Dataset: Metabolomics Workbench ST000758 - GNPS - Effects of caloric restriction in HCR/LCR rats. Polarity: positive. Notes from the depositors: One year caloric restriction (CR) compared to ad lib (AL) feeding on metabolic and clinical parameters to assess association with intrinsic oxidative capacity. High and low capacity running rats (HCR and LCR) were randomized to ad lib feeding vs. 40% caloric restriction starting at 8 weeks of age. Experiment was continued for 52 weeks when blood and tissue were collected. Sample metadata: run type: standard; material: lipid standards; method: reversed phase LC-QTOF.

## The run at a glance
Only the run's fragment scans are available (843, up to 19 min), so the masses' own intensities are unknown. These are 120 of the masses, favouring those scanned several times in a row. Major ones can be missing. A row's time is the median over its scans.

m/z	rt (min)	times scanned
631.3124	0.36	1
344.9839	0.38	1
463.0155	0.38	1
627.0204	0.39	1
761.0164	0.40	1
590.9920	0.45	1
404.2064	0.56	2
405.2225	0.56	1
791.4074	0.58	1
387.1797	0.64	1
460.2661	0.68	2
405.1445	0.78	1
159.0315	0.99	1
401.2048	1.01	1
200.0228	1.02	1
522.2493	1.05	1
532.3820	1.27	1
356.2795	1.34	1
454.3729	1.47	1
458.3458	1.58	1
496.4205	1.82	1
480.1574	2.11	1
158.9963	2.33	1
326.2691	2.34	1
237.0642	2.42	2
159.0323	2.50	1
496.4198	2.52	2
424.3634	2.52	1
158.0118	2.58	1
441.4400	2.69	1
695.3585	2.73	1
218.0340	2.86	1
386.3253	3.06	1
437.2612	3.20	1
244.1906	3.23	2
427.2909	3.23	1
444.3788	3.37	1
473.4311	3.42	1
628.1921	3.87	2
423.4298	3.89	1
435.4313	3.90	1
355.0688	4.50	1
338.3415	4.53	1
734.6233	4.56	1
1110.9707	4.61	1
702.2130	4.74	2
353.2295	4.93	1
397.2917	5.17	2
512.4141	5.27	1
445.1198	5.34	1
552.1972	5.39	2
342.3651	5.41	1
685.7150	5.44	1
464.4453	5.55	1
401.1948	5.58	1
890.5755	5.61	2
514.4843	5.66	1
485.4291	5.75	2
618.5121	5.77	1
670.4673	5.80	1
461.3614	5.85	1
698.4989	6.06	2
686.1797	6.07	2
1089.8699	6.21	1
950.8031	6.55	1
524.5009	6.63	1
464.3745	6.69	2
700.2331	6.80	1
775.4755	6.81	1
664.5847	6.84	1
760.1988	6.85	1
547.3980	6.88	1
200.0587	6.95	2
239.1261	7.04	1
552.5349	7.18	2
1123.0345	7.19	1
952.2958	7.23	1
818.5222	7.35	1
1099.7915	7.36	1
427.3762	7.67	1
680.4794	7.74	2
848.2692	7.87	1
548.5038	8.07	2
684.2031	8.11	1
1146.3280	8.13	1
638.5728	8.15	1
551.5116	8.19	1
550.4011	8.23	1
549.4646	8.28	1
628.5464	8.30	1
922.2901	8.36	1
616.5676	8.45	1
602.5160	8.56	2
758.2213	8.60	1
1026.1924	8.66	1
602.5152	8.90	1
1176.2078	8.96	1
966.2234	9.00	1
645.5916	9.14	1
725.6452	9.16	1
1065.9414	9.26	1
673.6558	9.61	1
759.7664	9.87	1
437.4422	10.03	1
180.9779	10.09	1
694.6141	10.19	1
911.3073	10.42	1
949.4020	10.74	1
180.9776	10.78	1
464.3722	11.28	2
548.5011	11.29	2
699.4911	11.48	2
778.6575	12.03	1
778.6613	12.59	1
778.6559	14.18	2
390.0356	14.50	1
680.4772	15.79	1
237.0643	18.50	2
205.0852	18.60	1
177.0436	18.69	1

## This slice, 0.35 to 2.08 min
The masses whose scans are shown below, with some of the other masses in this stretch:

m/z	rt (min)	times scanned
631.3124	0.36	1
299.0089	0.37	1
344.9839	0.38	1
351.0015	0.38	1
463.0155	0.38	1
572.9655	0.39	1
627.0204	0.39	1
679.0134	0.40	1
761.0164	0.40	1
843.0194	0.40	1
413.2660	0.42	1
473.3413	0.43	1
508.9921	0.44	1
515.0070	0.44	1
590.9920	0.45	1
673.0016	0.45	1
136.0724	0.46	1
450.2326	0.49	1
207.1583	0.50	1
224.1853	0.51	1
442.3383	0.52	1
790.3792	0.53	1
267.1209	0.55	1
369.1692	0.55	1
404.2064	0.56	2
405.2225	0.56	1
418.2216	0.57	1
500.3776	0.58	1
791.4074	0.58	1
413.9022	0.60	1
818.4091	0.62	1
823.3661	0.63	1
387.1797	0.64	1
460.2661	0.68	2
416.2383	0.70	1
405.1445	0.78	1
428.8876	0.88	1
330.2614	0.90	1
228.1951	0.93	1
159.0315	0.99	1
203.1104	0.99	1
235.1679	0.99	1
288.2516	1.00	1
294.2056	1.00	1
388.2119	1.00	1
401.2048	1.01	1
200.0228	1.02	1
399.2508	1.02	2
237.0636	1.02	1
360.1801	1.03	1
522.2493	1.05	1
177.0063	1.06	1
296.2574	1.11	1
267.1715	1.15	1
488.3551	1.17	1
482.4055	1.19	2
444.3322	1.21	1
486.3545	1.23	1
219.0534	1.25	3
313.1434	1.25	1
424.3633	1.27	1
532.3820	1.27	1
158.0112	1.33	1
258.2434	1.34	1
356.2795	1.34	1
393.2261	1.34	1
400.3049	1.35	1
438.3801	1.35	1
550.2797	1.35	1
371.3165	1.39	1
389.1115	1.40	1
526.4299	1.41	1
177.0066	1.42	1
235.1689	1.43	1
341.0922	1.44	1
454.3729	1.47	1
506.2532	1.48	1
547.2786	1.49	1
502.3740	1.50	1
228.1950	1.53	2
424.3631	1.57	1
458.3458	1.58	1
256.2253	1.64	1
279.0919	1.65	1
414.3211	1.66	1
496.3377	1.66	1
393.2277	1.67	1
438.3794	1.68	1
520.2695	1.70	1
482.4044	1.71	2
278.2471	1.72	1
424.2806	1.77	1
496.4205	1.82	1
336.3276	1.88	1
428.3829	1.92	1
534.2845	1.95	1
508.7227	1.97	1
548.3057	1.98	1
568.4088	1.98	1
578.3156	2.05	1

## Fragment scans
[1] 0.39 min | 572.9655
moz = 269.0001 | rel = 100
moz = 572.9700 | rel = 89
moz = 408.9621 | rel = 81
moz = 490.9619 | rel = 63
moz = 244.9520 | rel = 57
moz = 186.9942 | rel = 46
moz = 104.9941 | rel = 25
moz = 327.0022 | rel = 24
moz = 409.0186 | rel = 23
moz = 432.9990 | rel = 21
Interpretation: Reads as salt cluster ion (C12H18O12ClNa8+).

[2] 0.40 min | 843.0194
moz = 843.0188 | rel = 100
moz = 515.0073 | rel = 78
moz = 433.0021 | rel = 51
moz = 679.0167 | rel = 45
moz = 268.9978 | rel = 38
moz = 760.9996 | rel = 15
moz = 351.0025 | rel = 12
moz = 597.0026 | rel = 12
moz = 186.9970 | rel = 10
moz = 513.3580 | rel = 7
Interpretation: Reads as salt cluster ion (C20H30O20Na11+).

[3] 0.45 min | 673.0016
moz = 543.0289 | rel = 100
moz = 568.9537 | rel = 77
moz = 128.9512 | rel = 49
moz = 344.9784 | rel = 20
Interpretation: Reads as inorganic or metal-containing ion.

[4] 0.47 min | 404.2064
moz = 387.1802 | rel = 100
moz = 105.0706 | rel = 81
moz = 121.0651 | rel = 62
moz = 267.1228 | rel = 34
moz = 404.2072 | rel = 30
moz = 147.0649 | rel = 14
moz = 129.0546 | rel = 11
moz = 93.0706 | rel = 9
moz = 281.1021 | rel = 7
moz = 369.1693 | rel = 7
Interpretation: Ion C22H30NO6+, likely [M+NH4]+ of C22H26O6; structure open.
Assigned peaks:
404.2072 = C22H30NO6+ precursor
387.1802 = C22H27O6+ (loss of NH3)
369.1693 = C22H25O5+ (loss of H2O + NH3)
281.1021 = C14H17O6+ (loss of C8H13N)
267.1228 = C14H19O5+ (loss of C8H11NO)
147.0649 = C6H11O4+
129.0546 = C6H9O3+
121.0651 = C8H9O+
105.0706 = C8H9+
93.0706 = C7H9+
Structure candidates for C22H26O6 [M+NH4]+, most likely first:
Cc1ccc(C2OC3COC(c4ccc(C)cc4)OC3C(C(O)CO)O2)cc1 (0.47)
Cc1cccc(C2OC3COC(c4cccc(C)c4)OC3C(C(O)CO)O2)c1 (0.06)
Cc1ccccc1C1OC2COC(c3ccccc3C)OC2C(C(O)CO)O1 (0.05)
Cc1ccc(C2OCC(C3OC(c4ccc(C)cc4)OC3C(O)CO)O2)cc1 (0.04)
not listed (0.38)

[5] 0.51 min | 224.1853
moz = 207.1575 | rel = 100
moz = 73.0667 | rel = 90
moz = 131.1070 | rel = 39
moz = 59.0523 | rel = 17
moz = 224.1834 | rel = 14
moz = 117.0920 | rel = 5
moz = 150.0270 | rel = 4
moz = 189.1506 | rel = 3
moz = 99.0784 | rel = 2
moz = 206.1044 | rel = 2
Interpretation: Composition C10H26NO4+; not identified further. This scan alone may not settle the call.

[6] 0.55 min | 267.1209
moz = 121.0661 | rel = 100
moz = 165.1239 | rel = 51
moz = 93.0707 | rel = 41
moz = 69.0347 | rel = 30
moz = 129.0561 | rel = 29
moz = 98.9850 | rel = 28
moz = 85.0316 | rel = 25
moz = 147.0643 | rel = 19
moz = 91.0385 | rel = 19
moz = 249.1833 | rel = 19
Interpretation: By mass alone: 93.0707 C7H9+, 91.0385 C3H7O3+.

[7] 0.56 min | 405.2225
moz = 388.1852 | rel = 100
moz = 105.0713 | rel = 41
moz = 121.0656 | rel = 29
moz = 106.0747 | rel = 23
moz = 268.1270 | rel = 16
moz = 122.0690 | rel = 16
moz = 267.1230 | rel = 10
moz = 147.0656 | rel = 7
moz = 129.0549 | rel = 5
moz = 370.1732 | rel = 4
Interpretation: By mass alone: 129.0549 C6H9O3+, 121.0656 C8H9O+.

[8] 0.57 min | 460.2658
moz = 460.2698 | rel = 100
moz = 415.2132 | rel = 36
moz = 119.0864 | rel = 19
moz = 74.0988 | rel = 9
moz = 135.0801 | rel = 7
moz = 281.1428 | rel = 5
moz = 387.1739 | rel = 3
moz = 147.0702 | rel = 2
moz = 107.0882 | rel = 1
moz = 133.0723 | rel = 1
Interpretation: Ion formula probably C26H38NO6+.
Assigned peaks:
460.2698 = C26H38NO6+ precursor
415.2132 = C24H31O6+ (loss of C2H7N)
281.1428 = C18H19NO2+•
135.0801 = C9H11O+
119.0864 = C9H11+

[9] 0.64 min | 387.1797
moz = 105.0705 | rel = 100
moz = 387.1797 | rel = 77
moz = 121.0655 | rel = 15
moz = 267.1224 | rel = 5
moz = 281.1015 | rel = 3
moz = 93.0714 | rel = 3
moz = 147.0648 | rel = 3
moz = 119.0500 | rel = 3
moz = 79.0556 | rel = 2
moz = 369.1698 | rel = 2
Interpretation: Comes out with scan 4, and together they fit one molecule, C22H26O6, as [M+NH4]+ there and [M+H]+ here. The ion is then C22H27O6+.
Assigned peaks:
387.1797 = C22H27O6+ precursor
267.1224 = C14H19O5+ (loss of C8H8O)
121.0655 = C8H9O+
105.0705 = C8H9+
Structure candidates for C22H26O6 [M+H]+, most likely first:
Cc1ccc(C2OC3COC(c4ccc(C)cc4)OC3C(C(O)CO)O2)cc1 (0.51)
Cc1ccc(C2OCC(C3OC(c4ccc(C)cc4)OC3C(O)CO)O2)cc1 (0.05)
Cc1ccc(C2OCC(C(O)C(O)C3COC(c4ccc(C)cc4)O3)O2)cc1 (0.04)
not listed (0.40)

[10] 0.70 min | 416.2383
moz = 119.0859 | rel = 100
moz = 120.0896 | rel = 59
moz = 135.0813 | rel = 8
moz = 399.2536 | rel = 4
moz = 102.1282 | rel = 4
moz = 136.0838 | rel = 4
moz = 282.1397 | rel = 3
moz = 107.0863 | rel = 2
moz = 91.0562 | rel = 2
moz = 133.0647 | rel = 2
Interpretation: By mass alone: 135.0813 C9H11O+, 119.0859 C9H11+. Formula candidates: C19H34N3O7+ 0.11.

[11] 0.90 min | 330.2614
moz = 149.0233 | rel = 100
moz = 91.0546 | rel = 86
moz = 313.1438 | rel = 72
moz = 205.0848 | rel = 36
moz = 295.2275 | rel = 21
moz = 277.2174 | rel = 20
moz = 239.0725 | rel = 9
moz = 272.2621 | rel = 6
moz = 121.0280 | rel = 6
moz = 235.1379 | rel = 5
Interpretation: Composition C18H36NO4+; not identified further.

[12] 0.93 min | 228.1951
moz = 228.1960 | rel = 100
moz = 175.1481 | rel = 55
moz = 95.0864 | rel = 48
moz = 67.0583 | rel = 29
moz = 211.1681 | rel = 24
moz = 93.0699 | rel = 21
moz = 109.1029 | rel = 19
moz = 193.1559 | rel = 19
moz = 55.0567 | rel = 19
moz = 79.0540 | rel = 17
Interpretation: Composition C13H26NO2+; not identified further. Class: Fatty Acyls.
Assigned peaks:
228.1960 = C13H26NO2+ precursor
211.1681 = C13H23O2+ (loss of NH3)
175.1481 = C13H19+ (loss of 2 H2O + NH3)
95.0864 = C7H11+ (loss of C6H15NO2)
93.0699 = C7H9+
79.0540 = C6H7+

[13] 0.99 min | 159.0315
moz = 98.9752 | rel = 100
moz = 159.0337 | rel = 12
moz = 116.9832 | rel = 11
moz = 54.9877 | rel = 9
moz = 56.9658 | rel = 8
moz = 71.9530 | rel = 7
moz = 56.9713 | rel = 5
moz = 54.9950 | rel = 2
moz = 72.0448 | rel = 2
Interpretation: Reads as inorganic or metal-containing ion.

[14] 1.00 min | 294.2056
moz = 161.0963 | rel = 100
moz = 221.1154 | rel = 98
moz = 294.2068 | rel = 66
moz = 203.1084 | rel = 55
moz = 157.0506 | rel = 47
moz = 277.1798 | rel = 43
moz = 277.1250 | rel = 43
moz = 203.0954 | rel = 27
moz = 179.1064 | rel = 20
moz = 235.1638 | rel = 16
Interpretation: Precursor loses NH3 to 277.1798.

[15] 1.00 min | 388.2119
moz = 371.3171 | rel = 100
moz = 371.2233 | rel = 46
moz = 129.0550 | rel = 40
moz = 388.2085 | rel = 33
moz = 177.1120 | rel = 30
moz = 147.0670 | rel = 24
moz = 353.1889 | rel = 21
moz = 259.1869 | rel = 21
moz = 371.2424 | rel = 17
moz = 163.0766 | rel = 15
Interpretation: By mass alone: 129.0550 C6H9O3+.

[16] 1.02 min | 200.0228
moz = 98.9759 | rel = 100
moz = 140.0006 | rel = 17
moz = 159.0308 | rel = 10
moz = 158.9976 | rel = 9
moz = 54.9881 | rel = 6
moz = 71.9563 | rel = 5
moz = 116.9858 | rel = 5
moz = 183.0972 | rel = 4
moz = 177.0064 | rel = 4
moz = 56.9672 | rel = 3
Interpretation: Reads as calcium adduct ion (CaC6H10NO4+).

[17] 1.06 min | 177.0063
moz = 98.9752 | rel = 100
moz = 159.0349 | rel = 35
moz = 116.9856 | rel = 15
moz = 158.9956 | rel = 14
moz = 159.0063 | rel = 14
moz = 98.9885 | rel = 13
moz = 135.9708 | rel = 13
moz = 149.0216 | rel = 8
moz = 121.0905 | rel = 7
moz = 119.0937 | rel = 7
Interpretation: Reads as metal adduct ion.

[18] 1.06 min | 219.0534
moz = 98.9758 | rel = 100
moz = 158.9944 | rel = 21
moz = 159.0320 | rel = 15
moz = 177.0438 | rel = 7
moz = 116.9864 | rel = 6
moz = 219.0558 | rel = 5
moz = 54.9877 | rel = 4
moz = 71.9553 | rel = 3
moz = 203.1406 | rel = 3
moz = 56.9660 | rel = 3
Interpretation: Reads as metal adduct ion.

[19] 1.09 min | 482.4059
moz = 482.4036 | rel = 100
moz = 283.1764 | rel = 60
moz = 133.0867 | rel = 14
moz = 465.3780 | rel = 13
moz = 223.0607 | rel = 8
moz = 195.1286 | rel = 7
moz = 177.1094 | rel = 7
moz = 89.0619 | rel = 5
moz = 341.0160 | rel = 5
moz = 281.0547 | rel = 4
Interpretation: Ion C25H56NO7+, likely [M+NH4]+ of C25H52O7; structure open. Class: Organooxygen compounds.
Assigned peaks:
482.4036 = C25H56NO7+ precursor
465.3780 = C25H53O7+ (loss of NH3)
283.1764 = C12H27O7+ (loss of C13H29N)
Structure candidates for C25H52O7 [M+NH4]+, most likely first:
CCCCCCCCCCCCCOCCOCCOCCOCCOCCOCCO (0.22)
CCCCCCCCCCCC(C)OCCOCCOCCOCCOCCOCCO (in silico) (0.10)
not listed (0.68)

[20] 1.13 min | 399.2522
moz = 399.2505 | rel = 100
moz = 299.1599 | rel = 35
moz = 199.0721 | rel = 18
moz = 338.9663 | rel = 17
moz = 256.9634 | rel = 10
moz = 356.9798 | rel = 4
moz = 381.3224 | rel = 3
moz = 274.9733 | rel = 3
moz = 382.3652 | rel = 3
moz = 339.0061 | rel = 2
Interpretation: Ion formula probably C18H40O7P+. This scan alone may not settle the call.

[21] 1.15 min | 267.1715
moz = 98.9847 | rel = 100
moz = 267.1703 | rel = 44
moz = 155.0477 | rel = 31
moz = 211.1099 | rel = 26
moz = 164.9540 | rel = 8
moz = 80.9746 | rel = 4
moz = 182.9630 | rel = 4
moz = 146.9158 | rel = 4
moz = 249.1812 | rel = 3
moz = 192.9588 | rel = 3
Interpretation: Tributyl phosphate, CCCCOP(=O)(OCCCC)OCCCC; C12H27O4P, [M+H]+. No standard was run. Class: Organic phosphoric acids and derivatives.
Assigned peaks:
267.1703 = C12H28O4P+ precursor
211.1099 = C8H20O4P+ from *OP(=O)(OCCCC)OCCCC
155.0477 = C4H12O4P+ (loss of C8H16)
98.9847 = H4O4P+ (loss of C12H24)
80.9746 = H2O3P+ (loss of C12H26O)
Structure candidates for C12H27O4P [M+H]+, most likely first:
Tributyl phosphate, CCCCOP(=O)(OCCCC)OCCCC (0.91)
not listed (0.09)

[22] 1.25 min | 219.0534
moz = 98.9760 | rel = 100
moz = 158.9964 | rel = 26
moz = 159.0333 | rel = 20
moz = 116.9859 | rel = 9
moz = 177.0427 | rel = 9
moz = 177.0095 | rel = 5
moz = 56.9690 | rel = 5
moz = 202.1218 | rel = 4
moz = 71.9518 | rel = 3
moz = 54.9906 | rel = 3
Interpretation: Reads as metal adduct ion.

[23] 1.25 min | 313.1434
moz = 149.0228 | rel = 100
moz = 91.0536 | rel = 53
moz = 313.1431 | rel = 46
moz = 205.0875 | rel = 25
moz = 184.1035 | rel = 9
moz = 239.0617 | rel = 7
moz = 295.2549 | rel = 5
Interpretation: [M+H]+ of C19H20O4; probably Benzyl butyl phthalate, CCCCOC(=O)c1ccccc1C(=O)OCc1ccccc1 or a near isomer. Class: Benzene and substituted derivatives.
Assigned peaks:
313.1431 = C19H21O4+ precursor
149.0228 = C8H5O3+ (loss of C11H16O)
91.0536 = C7H7+
Structure candidates for C19H20O4 [M+H]+, most likely first:
Benzyl butyl phthalate, CCCCOC(=O)c1ccccc1C(=O)OCc1ccccc1 (0.45)
not listed (0.55)

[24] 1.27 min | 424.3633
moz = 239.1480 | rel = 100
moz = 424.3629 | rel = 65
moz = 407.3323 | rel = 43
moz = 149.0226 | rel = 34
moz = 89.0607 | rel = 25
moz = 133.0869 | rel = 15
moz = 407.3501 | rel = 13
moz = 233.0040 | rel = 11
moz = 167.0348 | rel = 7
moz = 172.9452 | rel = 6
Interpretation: Tentatively Laureth-5, CCCCCCCCCCCCOCCOCCOCCOCCOCCO or a related isomer (C22H46O6, [M+NH4]+). This scan alone may not settle the call.
Assigned peaks:
424.3629 = C22H50NO6+ precursor
239.1480 = C10H23O6+ (loss of C12H27N)

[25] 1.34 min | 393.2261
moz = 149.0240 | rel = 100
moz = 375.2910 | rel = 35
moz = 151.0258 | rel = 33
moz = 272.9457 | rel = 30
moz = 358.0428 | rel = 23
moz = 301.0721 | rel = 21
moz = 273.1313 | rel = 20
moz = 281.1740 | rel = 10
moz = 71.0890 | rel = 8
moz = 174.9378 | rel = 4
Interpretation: Ion formula probably C22H33O6+. This scan alone may not settle the call.

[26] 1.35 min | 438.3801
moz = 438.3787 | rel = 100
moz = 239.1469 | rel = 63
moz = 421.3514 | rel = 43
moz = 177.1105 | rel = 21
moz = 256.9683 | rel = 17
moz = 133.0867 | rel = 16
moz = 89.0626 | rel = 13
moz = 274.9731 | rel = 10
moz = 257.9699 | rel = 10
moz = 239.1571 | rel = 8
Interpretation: Ion formula probably C23H52NO6+. The call may need more than this one scan.

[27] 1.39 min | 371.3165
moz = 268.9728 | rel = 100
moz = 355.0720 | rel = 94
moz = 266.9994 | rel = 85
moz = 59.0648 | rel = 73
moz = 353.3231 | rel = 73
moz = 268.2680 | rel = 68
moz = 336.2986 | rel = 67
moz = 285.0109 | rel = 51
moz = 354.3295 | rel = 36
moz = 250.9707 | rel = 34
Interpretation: No annotation.

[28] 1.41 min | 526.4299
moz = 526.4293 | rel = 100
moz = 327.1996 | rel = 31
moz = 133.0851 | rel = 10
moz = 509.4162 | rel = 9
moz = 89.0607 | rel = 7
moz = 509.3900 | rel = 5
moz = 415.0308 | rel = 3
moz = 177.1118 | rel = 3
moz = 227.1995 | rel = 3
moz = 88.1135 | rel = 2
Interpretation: Ion C27H60NO8+, likely [M+NH4]+ of C27H56O8; structure open. Class: Organooxygen compounds.
Assigned peaks:
526.4293 = C27H60NO8+ precursor
327.1996 = C14H31O8+ (loss of C13H29N)
227.1995 = C14H27O2+

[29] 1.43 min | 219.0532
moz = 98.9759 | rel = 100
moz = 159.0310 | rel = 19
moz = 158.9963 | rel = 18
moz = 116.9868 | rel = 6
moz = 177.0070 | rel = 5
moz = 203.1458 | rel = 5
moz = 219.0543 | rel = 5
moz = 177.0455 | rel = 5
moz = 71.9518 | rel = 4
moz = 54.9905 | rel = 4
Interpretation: Reads as metal adduct ion.

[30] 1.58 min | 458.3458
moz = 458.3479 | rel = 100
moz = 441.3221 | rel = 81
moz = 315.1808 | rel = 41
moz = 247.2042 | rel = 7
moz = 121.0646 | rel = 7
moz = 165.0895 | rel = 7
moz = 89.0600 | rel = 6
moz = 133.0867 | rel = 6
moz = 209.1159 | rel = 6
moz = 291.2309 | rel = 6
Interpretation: Ion C25H48NO6+, likely [M+NH4]+ of C25H44O6; structure open. Class: Benzene and substituted derivatives.
Assigned peaks:
458.3479 = C25H48NO6+ precursor
441.3221 = C25H45O6+ (loss of NH3)
315.1808 = C16H27O6+ (loss of C9H21N)
121.0646 = C8H9O+
Structure candidates for C25H44O6 [M+NH4]+, most likely first:
CCCCCCC(C)(C)c1ccc(OCCOCCOCCOCCOCCO)cc1 (0.50)
CCCCCCCCCc1ccc(OCCOCCOCCOCCOCCO)cc1 (0.06)
CCC(C)CCC(CC)c1ccc(OCCOCCOCCOCCOCCO)cc1 (0.04)
CCCCCC(C)(CC)c1ccc(OCCOCCOCCOCCOCCO)cc1 (0.04)
not listed (0.36)

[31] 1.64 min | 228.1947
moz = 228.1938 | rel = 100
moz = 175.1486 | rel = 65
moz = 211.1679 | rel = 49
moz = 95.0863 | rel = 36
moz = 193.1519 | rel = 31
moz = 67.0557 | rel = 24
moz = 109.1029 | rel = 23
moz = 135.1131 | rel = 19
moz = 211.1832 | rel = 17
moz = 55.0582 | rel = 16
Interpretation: Precursor loses NH3 to 211.1679. By mass alone: 95.0863 C7H11+.

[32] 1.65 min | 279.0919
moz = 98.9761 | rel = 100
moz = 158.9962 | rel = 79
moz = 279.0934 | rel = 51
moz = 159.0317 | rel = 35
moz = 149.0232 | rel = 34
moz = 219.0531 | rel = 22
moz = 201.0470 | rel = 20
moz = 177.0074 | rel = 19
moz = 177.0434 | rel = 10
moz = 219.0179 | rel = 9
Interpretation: Reads as metal adduct ion.

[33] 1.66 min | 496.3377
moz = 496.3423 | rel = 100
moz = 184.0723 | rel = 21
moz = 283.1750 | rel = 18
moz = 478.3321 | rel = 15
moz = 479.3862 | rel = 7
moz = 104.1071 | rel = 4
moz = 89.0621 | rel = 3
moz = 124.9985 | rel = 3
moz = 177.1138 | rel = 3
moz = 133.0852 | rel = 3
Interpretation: Level 3: LPC 16:0 | C24H50NO7P | [M+H]+.
Assigned peaks:
496.3423 = C24H51NO7P+ precursor
478.3321 = C24H49NO6P+ (loss of H2O)
184.0723 = C5H15NO4P+
104.1071 = C5H14NO+

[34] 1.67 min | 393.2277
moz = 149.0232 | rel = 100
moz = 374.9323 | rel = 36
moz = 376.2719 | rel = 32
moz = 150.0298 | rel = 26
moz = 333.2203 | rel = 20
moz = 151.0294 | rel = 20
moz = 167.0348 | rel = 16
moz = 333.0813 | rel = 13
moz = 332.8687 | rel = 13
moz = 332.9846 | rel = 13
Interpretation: Ion formula probably C22H33O6+.

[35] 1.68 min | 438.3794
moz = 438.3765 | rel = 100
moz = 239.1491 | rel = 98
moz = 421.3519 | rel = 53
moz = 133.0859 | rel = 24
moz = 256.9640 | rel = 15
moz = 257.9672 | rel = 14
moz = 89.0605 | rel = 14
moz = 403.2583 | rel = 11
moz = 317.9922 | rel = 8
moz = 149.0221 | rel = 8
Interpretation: Ion formula probably C23H52NO6+. The call may need more than this one scan.
Assigned peaks:
438.3765 = C23H52NO6+ precursor
421.3519 = C23H49O6+ (loss of NH3)
239.1491 = C10H23O6+ (loss of C13H29N)
Structure candidates for C23H48O6 [M+NH4]+, most likely first:
2-[2-[2-[2-(2-tridecoxyethoxy)ethoxy]ethoxy]ethoxy]ethanol, CCCCCCCCCCCCCOCCOCCOCCOCCOCCO (0.15)
not listed (0.85)

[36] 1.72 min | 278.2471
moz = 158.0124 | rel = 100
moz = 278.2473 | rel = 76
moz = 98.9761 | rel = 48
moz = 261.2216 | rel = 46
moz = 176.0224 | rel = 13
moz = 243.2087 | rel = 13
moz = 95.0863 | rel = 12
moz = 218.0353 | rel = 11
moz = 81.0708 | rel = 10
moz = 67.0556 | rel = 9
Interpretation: Precursor loses NH3 to 261.2216. By mass alone: 95.0863 C7H11+, 81.0708 C6H9+.

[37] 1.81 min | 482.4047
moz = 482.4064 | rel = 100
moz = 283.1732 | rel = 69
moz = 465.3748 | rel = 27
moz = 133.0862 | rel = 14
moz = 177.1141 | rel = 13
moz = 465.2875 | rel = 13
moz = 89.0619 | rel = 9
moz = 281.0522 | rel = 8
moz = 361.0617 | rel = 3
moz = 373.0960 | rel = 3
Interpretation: Ion formula probably C25H56NO7+. The call may need more than this one scan.

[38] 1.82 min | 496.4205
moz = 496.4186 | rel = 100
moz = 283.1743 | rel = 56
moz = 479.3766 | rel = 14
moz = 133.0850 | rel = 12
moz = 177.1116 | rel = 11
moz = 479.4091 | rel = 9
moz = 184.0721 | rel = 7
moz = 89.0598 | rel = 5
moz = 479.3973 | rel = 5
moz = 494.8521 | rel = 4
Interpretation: Ion C26H58NO7+, likely [M+NH4]+ of C26H54O7; structure open. Class: Organooxygen compounds.
Assigned peaks:
496.4186 = C26H58NO7+ precursor
479.3973 = C26H55O7+ (loss of NH3)
283.1743 = C12H27O7+

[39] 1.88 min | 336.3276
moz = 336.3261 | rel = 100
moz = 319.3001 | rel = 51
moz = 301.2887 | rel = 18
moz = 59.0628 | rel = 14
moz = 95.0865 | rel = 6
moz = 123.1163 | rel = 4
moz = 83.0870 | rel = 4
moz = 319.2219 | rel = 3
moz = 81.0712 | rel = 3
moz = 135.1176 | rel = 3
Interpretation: Composition C22H42NO+; not identified further.
Assigned peaks:
336.3261 = C22H42NO+ precursor
319.3001 = C22H39O+ (loss of NH3)
301.2887 = C22H37+ (loss of H2O + NH3)
135.1176 = C10H15+
123.1163 = C9H15+
95.0865 = C7H11+

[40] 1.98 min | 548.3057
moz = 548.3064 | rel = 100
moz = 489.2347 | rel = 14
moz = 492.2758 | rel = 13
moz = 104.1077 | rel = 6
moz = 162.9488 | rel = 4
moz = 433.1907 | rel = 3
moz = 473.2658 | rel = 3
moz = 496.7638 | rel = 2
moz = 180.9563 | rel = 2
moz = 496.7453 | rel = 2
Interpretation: Precursor loses C3H9N to 489.2347. By mass alone: 104.1077 C5H14NO+.

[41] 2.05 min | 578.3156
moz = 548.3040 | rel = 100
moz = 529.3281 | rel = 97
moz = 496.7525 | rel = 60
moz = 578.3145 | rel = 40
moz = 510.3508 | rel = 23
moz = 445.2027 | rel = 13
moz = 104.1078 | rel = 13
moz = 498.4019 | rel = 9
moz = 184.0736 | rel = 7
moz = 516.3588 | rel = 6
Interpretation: Precursor loses CH2O to 548.3040. By mass alone: 104.1078 C5H14NO+.

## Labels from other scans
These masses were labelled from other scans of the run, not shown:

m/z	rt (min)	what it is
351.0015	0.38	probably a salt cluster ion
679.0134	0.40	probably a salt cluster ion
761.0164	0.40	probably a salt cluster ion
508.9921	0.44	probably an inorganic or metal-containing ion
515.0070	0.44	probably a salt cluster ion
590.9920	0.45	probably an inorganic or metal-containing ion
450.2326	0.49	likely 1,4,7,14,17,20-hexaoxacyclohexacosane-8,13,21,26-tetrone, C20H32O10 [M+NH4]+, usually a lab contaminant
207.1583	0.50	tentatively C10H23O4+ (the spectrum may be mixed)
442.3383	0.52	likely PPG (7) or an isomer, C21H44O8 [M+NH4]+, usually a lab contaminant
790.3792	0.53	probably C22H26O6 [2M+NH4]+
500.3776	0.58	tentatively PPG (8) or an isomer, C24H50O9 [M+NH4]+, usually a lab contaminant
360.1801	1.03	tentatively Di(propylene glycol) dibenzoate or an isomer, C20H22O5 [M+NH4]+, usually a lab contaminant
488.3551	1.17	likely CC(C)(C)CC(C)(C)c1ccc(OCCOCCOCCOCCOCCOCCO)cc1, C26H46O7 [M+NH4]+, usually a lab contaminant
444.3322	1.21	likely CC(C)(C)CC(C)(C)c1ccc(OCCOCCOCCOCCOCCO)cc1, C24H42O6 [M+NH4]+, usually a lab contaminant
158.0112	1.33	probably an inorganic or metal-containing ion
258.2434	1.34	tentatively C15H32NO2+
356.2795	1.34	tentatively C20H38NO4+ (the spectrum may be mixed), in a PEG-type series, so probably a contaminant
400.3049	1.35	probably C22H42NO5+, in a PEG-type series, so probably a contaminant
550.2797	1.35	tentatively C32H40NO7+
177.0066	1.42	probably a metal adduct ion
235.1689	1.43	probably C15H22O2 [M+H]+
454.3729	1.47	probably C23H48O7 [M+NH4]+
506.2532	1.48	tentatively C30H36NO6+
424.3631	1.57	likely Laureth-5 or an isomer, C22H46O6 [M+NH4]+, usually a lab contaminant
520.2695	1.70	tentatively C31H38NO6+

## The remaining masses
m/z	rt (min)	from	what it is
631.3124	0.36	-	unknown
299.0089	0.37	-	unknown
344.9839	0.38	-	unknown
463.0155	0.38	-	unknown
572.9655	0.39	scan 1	probably a salt cluster ion
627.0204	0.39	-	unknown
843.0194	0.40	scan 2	probably a salt cluster ion
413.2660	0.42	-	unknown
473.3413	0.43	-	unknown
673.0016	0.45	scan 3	probably an inorganic or metal-containing ion
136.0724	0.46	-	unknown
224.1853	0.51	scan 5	probably C10H26NO4+
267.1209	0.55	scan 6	unknown
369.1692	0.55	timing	probably [M+H-H2O]+ of the molecule that gives 790.3792 (C22H26O6)
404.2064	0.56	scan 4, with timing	probably [M+NH4]+ of the molecule that gives 387.1797 (C22H26O6)
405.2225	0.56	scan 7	unknown
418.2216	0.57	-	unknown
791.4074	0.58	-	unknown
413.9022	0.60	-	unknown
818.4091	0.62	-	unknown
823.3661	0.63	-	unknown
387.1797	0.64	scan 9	probably C22H26O6 [M+H]+
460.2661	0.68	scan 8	tentatively C26H38NO6+
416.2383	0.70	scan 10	unknown
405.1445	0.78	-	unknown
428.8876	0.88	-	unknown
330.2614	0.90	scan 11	probably C18H36NO4+
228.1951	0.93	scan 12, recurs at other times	C13H26NO2+ (perhaps background, or a peak's tail)
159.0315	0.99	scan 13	probably an inorganic or metal-containing ion
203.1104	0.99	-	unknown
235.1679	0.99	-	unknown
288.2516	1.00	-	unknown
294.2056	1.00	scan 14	unknown
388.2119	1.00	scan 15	unknown
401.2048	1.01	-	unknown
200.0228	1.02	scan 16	probably a calcium adduct ion
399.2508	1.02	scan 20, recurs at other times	tentatively C18H40O7P+ (perhaps background, or a peak's tail)
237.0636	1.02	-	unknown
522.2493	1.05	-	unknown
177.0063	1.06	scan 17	probably a metal adduct ion
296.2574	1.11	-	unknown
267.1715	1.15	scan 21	Tributyl phosphate, C12H27O4P [M+H]+, usually a lab contaminant
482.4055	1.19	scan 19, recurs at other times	probably C25H52O7 [M+NH4]+ (perhaps background, or a peak's tail)
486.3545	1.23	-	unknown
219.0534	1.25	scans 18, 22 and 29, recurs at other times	probably a metal adduct ion (perhaps background, or a peak's tail)
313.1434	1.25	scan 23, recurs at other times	likely Benzyl butyl phthalate or an isomer, C19H20O4 [M+H]+, usually a lab contaminant (perhaps background, or a peak's tail)
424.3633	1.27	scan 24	tentatively Laureth-5 or an isomer, C22H46O6 [M+NH4]+, usually a lab contaminant
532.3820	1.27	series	likely a PEG-type polymer or detergent, one of a series with steps of C2H4O
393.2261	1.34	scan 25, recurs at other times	tentatively C22H33O6+ (perhaps background, or a peak's tail)
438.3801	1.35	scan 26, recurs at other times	tentatively C23H52NO6+ (perhaps background, or a peak's tail)
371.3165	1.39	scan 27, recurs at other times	unknown (perhaps background, or a peak's tail)
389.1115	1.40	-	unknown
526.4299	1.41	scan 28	probably C27H56O8 [M+NH4]+
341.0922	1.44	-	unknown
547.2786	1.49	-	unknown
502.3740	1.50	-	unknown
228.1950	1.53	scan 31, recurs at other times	unknown (perhaps background, or a peak's tail)
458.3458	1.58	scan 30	probably C25H44O6 [M+NH4]+
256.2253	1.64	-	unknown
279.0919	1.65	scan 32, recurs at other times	probably a metal adduct ion (perhaps background, or a peak's tail)
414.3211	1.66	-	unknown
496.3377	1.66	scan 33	LPC 16:0, C24H50NO7P [M+H]+
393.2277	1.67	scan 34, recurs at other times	tentatively C22H33O6+ (perhaps background, or a peak's tail)
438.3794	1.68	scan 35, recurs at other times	tentatively C23H52NO6+ (perhaps background, or a peak's tail)
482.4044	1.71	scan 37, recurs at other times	tentatively C25H56NO7+ (perhaps background, or a peak's tail)
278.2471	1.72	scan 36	unknown
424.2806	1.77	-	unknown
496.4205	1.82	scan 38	probably C26H54O7 [M+NH4]+
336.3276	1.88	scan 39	C22H42NO+
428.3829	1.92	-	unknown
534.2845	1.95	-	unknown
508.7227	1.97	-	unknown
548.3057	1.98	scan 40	unknown
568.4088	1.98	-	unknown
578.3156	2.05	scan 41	unknown

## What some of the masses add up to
- At 0.53 min, 2 masses probably come from one molecule, C22H26O6: 790.3792 [2M+NH4]+ and 369.1692 [M+H-H2O]+.
- At 0.64 min, 2 masses probably come from one molecule, C22H26O6: 387.1797 [M+H]+ and 404.2064 [M+NH4]+.